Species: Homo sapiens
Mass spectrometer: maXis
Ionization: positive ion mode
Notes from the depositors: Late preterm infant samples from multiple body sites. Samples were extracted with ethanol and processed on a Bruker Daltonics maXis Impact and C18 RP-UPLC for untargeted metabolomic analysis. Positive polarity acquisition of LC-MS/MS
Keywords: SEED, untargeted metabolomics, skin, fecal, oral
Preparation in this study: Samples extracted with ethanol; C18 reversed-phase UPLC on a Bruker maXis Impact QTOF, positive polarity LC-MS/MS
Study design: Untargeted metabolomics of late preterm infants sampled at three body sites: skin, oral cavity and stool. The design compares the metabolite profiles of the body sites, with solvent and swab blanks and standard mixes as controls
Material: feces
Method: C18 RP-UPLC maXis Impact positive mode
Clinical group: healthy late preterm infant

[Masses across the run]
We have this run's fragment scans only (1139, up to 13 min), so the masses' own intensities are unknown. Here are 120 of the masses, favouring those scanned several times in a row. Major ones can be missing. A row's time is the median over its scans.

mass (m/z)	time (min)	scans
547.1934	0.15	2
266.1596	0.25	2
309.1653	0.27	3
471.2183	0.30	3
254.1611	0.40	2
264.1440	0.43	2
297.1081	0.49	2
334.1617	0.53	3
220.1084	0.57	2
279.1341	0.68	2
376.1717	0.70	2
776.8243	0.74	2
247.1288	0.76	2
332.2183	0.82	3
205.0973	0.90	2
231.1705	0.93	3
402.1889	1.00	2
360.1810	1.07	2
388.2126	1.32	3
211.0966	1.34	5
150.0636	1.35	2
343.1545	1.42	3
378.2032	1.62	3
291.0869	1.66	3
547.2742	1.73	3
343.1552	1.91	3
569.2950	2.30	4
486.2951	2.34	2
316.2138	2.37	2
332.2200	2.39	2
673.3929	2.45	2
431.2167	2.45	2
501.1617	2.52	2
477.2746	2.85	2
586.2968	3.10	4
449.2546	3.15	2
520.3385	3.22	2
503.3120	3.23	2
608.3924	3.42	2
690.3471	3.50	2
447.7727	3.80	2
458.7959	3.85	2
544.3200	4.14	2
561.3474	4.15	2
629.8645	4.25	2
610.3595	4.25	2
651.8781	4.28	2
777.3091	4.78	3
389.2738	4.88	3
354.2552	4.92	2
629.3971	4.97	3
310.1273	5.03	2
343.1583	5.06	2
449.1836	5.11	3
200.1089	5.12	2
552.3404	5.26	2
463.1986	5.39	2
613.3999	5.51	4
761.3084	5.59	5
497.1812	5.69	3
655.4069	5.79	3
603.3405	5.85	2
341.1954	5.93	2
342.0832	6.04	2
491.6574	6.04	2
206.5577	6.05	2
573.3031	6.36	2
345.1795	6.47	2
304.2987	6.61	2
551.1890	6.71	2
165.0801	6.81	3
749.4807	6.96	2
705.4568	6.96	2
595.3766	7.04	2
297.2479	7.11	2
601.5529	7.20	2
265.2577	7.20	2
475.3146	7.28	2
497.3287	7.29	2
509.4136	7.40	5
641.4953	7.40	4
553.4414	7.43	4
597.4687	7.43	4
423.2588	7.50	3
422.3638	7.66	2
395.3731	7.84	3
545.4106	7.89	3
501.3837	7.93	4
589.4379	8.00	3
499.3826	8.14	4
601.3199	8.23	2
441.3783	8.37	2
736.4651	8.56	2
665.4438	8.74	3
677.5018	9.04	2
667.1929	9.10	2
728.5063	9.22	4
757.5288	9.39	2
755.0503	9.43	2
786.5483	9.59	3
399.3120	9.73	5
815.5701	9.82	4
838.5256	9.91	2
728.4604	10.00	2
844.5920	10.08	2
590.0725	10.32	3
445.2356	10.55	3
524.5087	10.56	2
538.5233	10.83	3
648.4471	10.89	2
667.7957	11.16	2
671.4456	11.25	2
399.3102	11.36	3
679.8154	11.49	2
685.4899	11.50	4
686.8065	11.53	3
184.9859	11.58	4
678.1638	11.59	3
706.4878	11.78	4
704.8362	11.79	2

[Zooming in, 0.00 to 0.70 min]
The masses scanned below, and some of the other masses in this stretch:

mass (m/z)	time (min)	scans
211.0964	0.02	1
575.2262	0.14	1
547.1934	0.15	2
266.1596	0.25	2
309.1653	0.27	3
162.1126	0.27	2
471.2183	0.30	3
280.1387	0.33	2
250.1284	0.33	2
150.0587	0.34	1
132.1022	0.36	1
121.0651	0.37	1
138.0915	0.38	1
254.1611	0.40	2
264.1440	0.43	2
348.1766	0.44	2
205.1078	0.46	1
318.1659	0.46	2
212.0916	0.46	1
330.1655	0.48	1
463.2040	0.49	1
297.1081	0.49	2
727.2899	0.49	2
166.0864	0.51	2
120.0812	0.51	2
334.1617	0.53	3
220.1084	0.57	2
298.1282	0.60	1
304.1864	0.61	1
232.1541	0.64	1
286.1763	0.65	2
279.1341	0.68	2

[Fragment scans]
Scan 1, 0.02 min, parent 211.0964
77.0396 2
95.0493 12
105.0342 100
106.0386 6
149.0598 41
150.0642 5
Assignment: [M+H]+ of C11H14O4, probably 2-(2-Hydroxyethoxy)ethyl benzoate, O=C(OCCOCCO)c1ccccc1. (p = 0.75).
Ranked candidates for C11H14O4 [M+H]+: 75% 2-(2-Hydroxyethoxy)ethyl benzoate, O=C(OCCOCCO)c1ccccc1; 25% something else
Assigned peaks: 95.0493 = C6H7O+; 105.0342 = C7H5O+ benzoyl; 149.0598 = C9H9O2+ (*CCOC(=O)c1ccccc1)

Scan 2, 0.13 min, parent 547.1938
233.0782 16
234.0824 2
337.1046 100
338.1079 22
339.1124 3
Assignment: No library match. Candidate ion formulas, none certain: C26H31N2O11+, score 0.09.

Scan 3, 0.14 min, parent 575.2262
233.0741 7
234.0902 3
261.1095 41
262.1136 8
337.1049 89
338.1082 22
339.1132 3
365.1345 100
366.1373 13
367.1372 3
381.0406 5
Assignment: Ion C31H36NaO9+, likely [M+Na]+ of C31H36O9; structure open. (p = 0.80).
Assigned peaks: 261.1095 = C13H18NaO4+; 365.1345 = C20H22NaO5+

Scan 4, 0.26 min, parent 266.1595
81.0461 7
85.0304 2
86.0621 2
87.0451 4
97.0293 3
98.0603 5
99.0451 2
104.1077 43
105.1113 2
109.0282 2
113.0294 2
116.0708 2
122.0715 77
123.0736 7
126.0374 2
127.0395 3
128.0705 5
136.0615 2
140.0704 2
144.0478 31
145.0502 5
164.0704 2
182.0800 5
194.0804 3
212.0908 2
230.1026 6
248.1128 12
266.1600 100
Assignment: Tentatively C[N+](C)(C)CCOC1OC(CO)C(O)C(O)C1O or a related isomer (C11H24NO6, [M]+). (p = 0.50).
Assigned peaks: 87.0451 = C4H7O2+; 97.0293 = C5H5O2+; 98.0603 = C5H8NO+; 104.1077 = C5H14NO+; 127.0395 = C6H7O3+; 128.0705 = C6H10NO2+; 266.1600 = C11H24NO6+ (precursor)

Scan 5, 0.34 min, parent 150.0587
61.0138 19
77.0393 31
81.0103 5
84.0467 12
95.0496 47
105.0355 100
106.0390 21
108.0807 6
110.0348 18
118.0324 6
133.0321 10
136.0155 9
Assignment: Composition C5H12NO2S+; not identified further. This scan alone may not settle the call.

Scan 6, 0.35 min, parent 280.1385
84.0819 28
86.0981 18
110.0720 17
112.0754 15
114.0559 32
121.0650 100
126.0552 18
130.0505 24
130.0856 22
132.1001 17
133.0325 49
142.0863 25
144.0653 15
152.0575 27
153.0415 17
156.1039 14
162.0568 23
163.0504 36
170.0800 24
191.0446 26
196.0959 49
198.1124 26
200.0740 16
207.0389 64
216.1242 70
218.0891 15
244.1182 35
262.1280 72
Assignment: Ion C11H22NO7+, likely [M+H]+ of C11H21NO7; structure open. This scan alone may not settle the call. (p = 0.86).
Ranked candidates for C11H21NO7 [M+H]+: 8% N-(1-deoxy-fructopyranos-1-yl)-valine betaine, CC(C)C(NCC1(O)OCC(O)C(O)C1O)C(=O)O; 7% N-(1-Deoxy-1-fructosyl)valine, CC(C)C(NCC1(O)OC(CO)C(O)C1O)C(=O)O; 3% CC(C)C(NCC(=O)C(O)C(O)C(O)CO)C(=O)O; 82% something else
Assigned peaks: 84.0819 = C5H10N+; 86.0981 = C5H12N+; 112.0754 = C6H10NO+; 114.0559 = C5H8NO2+; 121.0650 = C8H9O+; 126.0552 = C6H8NO2+; 130.0505 = C5H8NO3+; 130.0856 = C6H12NO2+; 142.0863 = C7H12NO2+; 144.0653 = C6H10NO3+; 152.0575 = C4H10NO5+; 153.0415 = C4H9O6+; 156.1039 = C8H14NO2+; 162.0568 = C9H8NO2+; 170.0800 = C8H12NO3+; 196.0959 = C10H14NO3+; 198.1124 = C10H16NO3+; 216.1242 = C10H18NO4+ (CH2O2 + H2O lost); 244.1182 = C11H18NO5+ (2 H2O lost); 262.1280 = C11H20NO6+ (H2O lost)

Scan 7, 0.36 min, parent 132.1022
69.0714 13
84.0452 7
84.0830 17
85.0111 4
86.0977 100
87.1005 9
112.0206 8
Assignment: Tentatively Leucine, CC(C)CC(N)C(=O)O or a related isomer (C6H13NO2, [M+H]+). (p = 0.62). Likely class: Carboxylic acids and derivatives.
Assigned peaks: 69.0714 = C5H9+ (CH5NO2 lost); 84.0452 = C4H6NO+; 84.0830 = C5H10N+ (CH4O2 lost); 86.0977 = C5H12N+ (CH2O2 lost)

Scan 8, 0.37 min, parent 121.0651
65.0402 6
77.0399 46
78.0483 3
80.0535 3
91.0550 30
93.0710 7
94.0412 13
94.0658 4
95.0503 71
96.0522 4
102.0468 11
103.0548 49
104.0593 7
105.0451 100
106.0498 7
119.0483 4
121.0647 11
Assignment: Composition C8H9O+; not identified further. (p = 1.00).
Assigned peaks: 65.0402 = C5H5+ (C3H4O lost); 77.0399 = C6H5+ (C2H4O lost); 91.0550 = C7H7+ (CH2O lost); 93.0710 = C7H9+ (CO lost); 95.0503 = C6H7O+ (C2H2 lost); 103.0548 = C8H7+ (H2O lost); 121.0647 = C8H9O+ (precursor)

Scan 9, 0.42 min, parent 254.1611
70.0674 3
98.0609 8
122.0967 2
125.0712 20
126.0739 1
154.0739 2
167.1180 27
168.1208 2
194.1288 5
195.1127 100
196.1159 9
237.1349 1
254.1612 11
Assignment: Tentatively Verpacamide A, NC(N)=NCCCC1NC(=O)C2CCCN2C1=O or a related isomer (C11H19N5O2, [M+H]+). (p = 0.59). Likely class: Carboxylic acids and derivatives.
Assigned peaks: 98.0609 = C5H8NO+; 125.0712 = C6H9N2O+; 167.1180 = C9H15N2O+ (C2H5N3O lost); 194.1288 = C10H16N3O+ (CH4N2O lost); 195.1127 = C10H15N2O2+ (CH5N3 lost); 254.1612 = C11H20N5O2+ (precursor)

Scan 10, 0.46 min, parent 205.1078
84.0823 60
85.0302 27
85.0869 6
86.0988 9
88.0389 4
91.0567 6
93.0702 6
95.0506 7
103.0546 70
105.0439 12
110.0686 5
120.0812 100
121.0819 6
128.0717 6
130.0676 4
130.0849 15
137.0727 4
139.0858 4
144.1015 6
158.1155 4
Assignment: Possibly a dimer of the ion at 103.0546. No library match. Formula: undetermined. Fragments with one fitting formula: 85.0302 C4H5O2+, 84.0823 C5H10N+. Often a marker: 84.0823 (lysine or pipecolate immonium); isomers are possible.

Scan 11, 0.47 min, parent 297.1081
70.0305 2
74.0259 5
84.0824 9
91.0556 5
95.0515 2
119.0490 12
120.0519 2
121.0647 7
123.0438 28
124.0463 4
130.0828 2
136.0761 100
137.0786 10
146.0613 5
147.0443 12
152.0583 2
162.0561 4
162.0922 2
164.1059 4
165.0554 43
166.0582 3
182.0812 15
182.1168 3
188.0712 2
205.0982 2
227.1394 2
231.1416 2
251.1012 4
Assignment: Tentatively NC(CC(=O)NC(Cc1ccc(O)cc1)C(=O)O)C(=O)O (C13H16N2O6, [M+H]+). (p = 0.60).
Ranked candidates for C13H16N2O6 [M+H]+: 60% NC(CC(=O)NC(Cc1ccc(O)cc1)C(=O)O)C(=O)O; 12% Aspartyltyrosine, NC(CC(=O)O)C(=O)NC(Cc1ccc(O)cc1)C(=O)O; 3% NC(CC(=O)OC(=O)C(N)Cc1ccc(O)cc1)C(=O)O; 25% something else
Assigned peaks: 74.0259 = C2H4NO2+; 84.0824 = C5H10N+; 91.0556 = C7H7+; 119.0490 = C8H7O+; 121.0647 = C8H9O+; 123.0438 = C7H7O2+; 136.0761 = C8H10NO+; 146.0613 = C9H8NO+; 147.0443 = C9H7O2+; 164.1059 = C10H14NO+; 165.0554 = C9H9O3+; 182.0812 = C9H12NO3+; 251.1012 = C12H15N2O4+ (CH2O2 lost)

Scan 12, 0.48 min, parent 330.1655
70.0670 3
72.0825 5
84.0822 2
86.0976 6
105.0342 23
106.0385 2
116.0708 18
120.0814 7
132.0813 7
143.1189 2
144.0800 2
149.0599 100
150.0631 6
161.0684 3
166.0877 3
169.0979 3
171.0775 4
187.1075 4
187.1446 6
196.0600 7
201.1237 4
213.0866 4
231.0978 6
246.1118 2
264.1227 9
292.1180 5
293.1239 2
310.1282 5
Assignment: Tentative composition C14H24N3O6+. This ion alone may not settle the call. (p = 0.89).
Assigned peaks: 72.0825 = C4H10N+; 86.0976 = C5H12N+; 105.0342 = C7H5O+; 116.0708 = C5H10NO2+; 120.0814 = C8H10N+; 132.0813 = C9H10N+; 149.0599 = C9H9O2+; 171.0775 = C7H11N2O3+; 187.1075 = C8H15N2O3+; 187.1446 = C9H19N2O2+; 196.0600 = C9H10NO4+; 201.1237 = C9H17N2O3+; 231.0978 = C9H15N2O5+ (C5H9NO lost)

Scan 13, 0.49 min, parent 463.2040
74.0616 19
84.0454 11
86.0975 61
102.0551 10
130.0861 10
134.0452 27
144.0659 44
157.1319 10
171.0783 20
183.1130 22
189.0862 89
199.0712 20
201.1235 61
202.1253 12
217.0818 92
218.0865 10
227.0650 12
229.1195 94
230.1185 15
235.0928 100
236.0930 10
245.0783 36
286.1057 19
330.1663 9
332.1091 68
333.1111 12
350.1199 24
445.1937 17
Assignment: Ion C18H31N4O10+, likely [M+H]+ of C18H30N4O10; structure open. This scan alone may not settle the call. (p = 0.79).
Assigned peaks: 74.0616 = C3H8NO+; 84.0454 = C4H6NO+; 86.0975 = C5H12N+; 102.0551 = C4H8NO2+; 130.0861 = C6H12NO2+; 134.0452 = C4H8NO4+; 144.0659 = C6H10NO3+; 171.0783 = C7H11N2O3+; 183.1130 = C9H15N2O2+; 189.0862 = C7H13N2O4+; 199.0712 = C8H11N2O4+; 201.1235 = C9H17N2O3+; 217.0818 = C8H13N2O5+; 229.1195 = C10H17N2O4+; 230.1185 = C14H16NO2+; 235.0928 = C8H15N2O6+; 236.0930 = C12H14NO4+; 245.0783 = C9H13N2O6+; 330.1663 = C14H24N3O6+; 332.1091 = C12H18N3O8+; 350.1199 = C12H20N3O9+; 445.1937 = C18H29N4O9+ (H2O lost)

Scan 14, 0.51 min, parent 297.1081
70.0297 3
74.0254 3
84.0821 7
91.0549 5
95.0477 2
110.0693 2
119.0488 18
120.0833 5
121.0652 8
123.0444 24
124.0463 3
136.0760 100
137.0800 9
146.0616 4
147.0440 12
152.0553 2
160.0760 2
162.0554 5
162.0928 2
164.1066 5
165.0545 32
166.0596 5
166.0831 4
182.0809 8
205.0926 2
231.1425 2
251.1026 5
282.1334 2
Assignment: Tentatively NC(CC(=O)NC(Cc1ccc(O)cc1)C(=O)O)C(=O)O (C13H16N2O6, [M+H]+). (p = 0.60).
Ranked candidates for C13H16N2O6 [M+H]+: 60% NC(CC(=O)NC(Cc1ccc(O)cc1)C(=O)O)C(=O)O; 12% Aspartyltyrosine, NC(CC(=O)O)C(=O)NC(Cc1ccc(O)cc1)C(=O)O; 3% NC(CC(=O)OC(=O)C(N)Cc1ccc(O)cc1)C(=O)O; 25% something else
Assigned peaks: 84.0821 = C5H10N+; 91.0549 = C7H7+; 119.0488 = C8H7O+; 121.0652 = C8H9O+; 123.0444 = C7H7O2+; 136.0760 = C8H10NO+; 146.0616 = C9H8NO+; 147.0440 = C9H7O2+; 162.0554 = C9H8NO2+; 164.1066 = C10H14NO+; 165.0545 = C9H9O3+; 182.0809 = C9H12NO3+; 251.1026 = C12H15N2O4+ (CH2O2 lost)

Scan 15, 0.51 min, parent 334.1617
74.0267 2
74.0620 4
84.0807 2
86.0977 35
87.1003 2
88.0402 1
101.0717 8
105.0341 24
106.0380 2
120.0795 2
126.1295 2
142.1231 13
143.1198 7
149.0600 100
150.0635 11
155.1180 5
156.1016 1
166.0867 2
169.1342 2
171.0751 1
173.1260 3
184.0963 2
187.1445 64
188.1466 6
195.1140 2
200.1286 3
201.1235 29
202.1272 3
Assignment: Ion C13H24N3O7+, likely [M+H]+ of C13H23N3O7; structure open. This scan alone may not settle the call. (p = 0.89).
Assigned peaks: 86.0977 = C5H12N+; 101.0717 = C4H9N2O+; 105.0341 = C7H5O+; 142.1231 = C8H16NO+; 143.1198 = C7H15N2O+; 149.0600 = C9H9O2+; 155.1180 = C8H15N2O+; 187.1445 = C9H19N2O2+; 201.1235 = C9H17N2O3+

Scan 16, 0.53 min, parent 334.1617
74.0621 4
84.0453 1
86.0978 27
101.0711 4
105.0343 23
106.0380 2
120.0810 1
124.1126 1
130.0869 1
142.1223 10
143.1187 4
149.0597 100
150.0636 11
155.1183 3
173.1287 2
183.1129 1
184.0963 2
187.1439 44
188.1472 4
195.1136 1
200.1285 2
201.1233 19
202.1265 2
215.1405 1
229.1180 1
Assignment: Ion C13H24N3O7+, likely [M+H]+ of C13H23N3O7; structure open. This scan alone may not settle the call. (p = 0.87).
Assigned peaks: 86.0978 = C5H12N+; 101.0711 = C4H9N2O+; 105.0343 = C7H5O+; 142.1223 = C8H16NO+; 149.0597 = C9H9O2+; 187.1439 = C9H19N2O2+; 201.1233 = C9H17N2O3+

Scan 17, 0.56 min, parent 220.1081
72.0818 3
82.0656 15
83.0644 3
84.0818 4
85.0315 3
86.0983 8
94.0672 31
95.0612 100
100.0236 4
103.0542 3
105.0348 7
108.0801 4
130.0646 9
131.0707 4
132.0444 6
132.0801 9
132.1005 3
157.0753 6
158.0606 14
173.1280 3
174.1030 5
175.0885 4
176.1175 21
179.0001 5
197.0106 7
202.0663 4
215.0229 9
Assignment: Ion C11H14N3O2+, likely [M+H]+ of C11H13N3O2; structure open. (p = 0.98).
Assigned peaks: 82.0656 = C5H8N+; 84.0818 = C5H10N+; 94.0672 = C6H8N+; 95.0612 = C5H7N2+; 105.0348 = C7H5O+; 130.0646 = C9H8N+ (C2H6N2O2 lost); 132.0444 = C8H6NO+ (C3H8N2O lost); 132.0801 = C9H10N+ (C2H4N2O2 lost); 157.0753 = C10H9N2+ (CH5NO2 lost); 158.0606 = C10H8NO+ (CH6N2O lost); 174.1030 = C10H12N3+ (CH2O2 lost); 176.1175 = C10H14N3+ (CO2 lost)

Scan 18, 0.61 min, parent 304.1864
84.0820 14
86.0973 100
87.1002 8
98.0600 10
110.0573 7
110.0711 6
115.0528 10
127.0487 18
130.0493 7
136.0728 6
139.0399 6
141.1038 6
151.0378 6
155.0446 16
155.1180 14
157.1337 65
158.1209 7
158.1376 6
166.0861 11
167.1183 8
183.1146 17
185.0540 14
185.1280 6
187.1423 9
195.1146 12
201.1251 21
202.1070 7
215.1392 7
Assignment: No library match. Candidate ion formulas, none certain: C13H26N3O5+, score 0.13. Fragments with one fitting formula: 86.0973 C5H12N+, 84.0820 C5H10N+. Often a marker: 86.0973 (leucine or isoleucine immonium); isomers are possible.

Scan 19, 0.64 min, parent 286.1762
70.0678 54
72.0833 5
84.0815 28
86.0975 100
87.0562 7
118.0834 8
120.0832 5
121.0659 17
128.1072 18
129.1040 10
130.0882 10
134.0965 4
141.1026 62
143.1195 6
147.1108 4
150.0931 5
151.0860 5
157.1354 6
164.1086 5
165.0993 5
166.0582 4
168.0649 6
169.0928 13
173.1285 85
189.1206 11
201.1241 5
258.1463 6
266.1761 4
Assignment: Tentative composition C13H24N3O4+. (p = 0.77).
Assigned peaks: 84.0815 = C5H10N+; 86.0975 = C5H12N+; 87.0562 = C3H7N2O+; 120.0832 = C8H10N+; 121.0659 = C8H9O+; 128.1072 = C7H14NO+; 129.1040 = C6H13N2O+; 130.0882 = C6H12NO2+; 134.0965 = C9H12N+; 141.1026 = C7H13N2O+; 143.1195 = C7H15N2O+; 150.0931 = C9H12NO+; 151.0860 = C8H11N2O+; 157.1354 = C8H17N2O+; 164.1086 = C10H14NO+; 168.0649 = C8H10NO3+; 173.1285 = C8H17N2O2+; 201.1241 = C9H17N2O3+ (C4H7NO lost); 258.1463 = C11H20N3O4+ (C2H4 lost)

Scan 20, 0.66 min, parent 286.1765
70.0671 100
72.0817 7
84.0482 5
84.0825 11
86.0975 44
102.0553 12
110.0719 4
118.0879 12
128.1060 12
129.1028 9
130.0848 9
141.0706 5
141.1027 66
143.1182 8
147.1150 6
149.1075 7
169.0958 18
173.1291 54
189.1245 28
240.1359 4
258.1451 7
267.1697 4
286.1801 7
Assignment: Tentative composition C13H24N3O4+. (p = 0.77).
Assigned peaks: 70.0671 = C4H8N+; 72.0817 = C4H10N+; 84.0825 = C5H10N+; 86.0975 = C5H12N+; 102.0553 = C4H8NO2+; 110.0719 = C5H8N3+; 118.0879 = C5H12NO2+; 128.1060 = C7H14NO+; 129.1028 = C6H13N2O+; 141.0706 = C11H9+; 141.1027 = C7H13N2O+; 143.1182 = C7H15N2O+; 147.1150 = C6H15N2O2+; 149.1075 = C9H13N2+; 173.1291 = C8H17N2O2+; 189.1245 = C8H17N2O3+ (C5H7NO lost); 240.1359 = C11H18N3O3+ (C2H6O lost); 258.1451 = C11H20N3O4+ (C2H4 lost); 286.1801 = C13H24N3O4+ (precursor)

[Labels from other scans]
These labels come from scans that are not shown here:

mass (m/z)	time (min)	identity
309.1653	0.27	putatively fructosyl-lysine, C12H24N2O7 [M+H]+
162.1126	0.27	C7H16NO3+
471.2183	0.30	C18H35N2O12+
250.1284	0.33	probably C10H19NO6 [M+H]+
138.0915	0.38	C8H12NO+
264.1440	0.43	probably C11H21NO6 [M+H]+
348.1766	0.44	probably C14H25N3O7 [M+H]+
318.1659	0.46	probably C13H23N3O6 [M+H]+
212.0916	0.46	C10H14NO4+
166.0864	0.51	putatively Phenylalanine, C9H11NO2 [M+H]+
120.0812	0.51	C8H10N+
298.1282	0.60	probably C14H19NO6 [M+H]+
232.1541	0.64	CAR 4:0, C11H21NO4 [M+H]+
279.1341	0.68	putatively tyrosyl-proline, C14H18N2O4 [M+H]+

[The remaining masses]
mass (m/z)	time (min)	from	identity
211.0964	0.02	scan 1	likely 2-(2-Hydroxyethoxy)ethyl benzoate, C11H14O4 [M+H]+, usually a lab contaminant
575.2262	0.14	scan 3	probably C31H36O9 [M+Na]+
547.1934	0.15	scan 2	not assigned
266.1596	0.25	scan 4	tentatively C[N+](C)(C)CCOC1OC(CO)C(O)C(O)C1O or an isomer, C11H24NO6 [M]+
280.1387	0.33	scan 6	probably C11H21NO7 [M+H]+
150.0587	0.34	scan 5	probably C5H12NO2S+
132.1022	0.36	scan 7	tentatively Leucine or an isomer, C6H13NO2 [M+H]+
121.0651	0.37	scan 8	C8H9O+
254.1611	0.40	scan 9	tentatively Verpacamide A or an isomer, C11H19N5O2 [M+H]+
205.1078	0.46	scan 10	not assigned
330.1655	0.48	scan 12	tentatively C14H24N3O6+
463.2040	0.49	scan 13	probably C18H30N4O10 [M+H]+
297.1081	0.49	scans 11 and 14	tentatively NC(CC(=O)NC(Cc1ccc(O)cc1)C(=O)O)C(=O)O, C13H16N2O6 [M+H]+
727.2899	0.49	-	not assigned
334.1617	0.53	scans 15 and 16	probably C13H23N3O7 [M+H]+
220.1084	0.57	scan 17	probably C11H13N3O2 [M+H]+
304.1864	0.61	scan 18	not assigned
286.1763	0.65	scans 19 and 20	tentatively C13H24N3O4+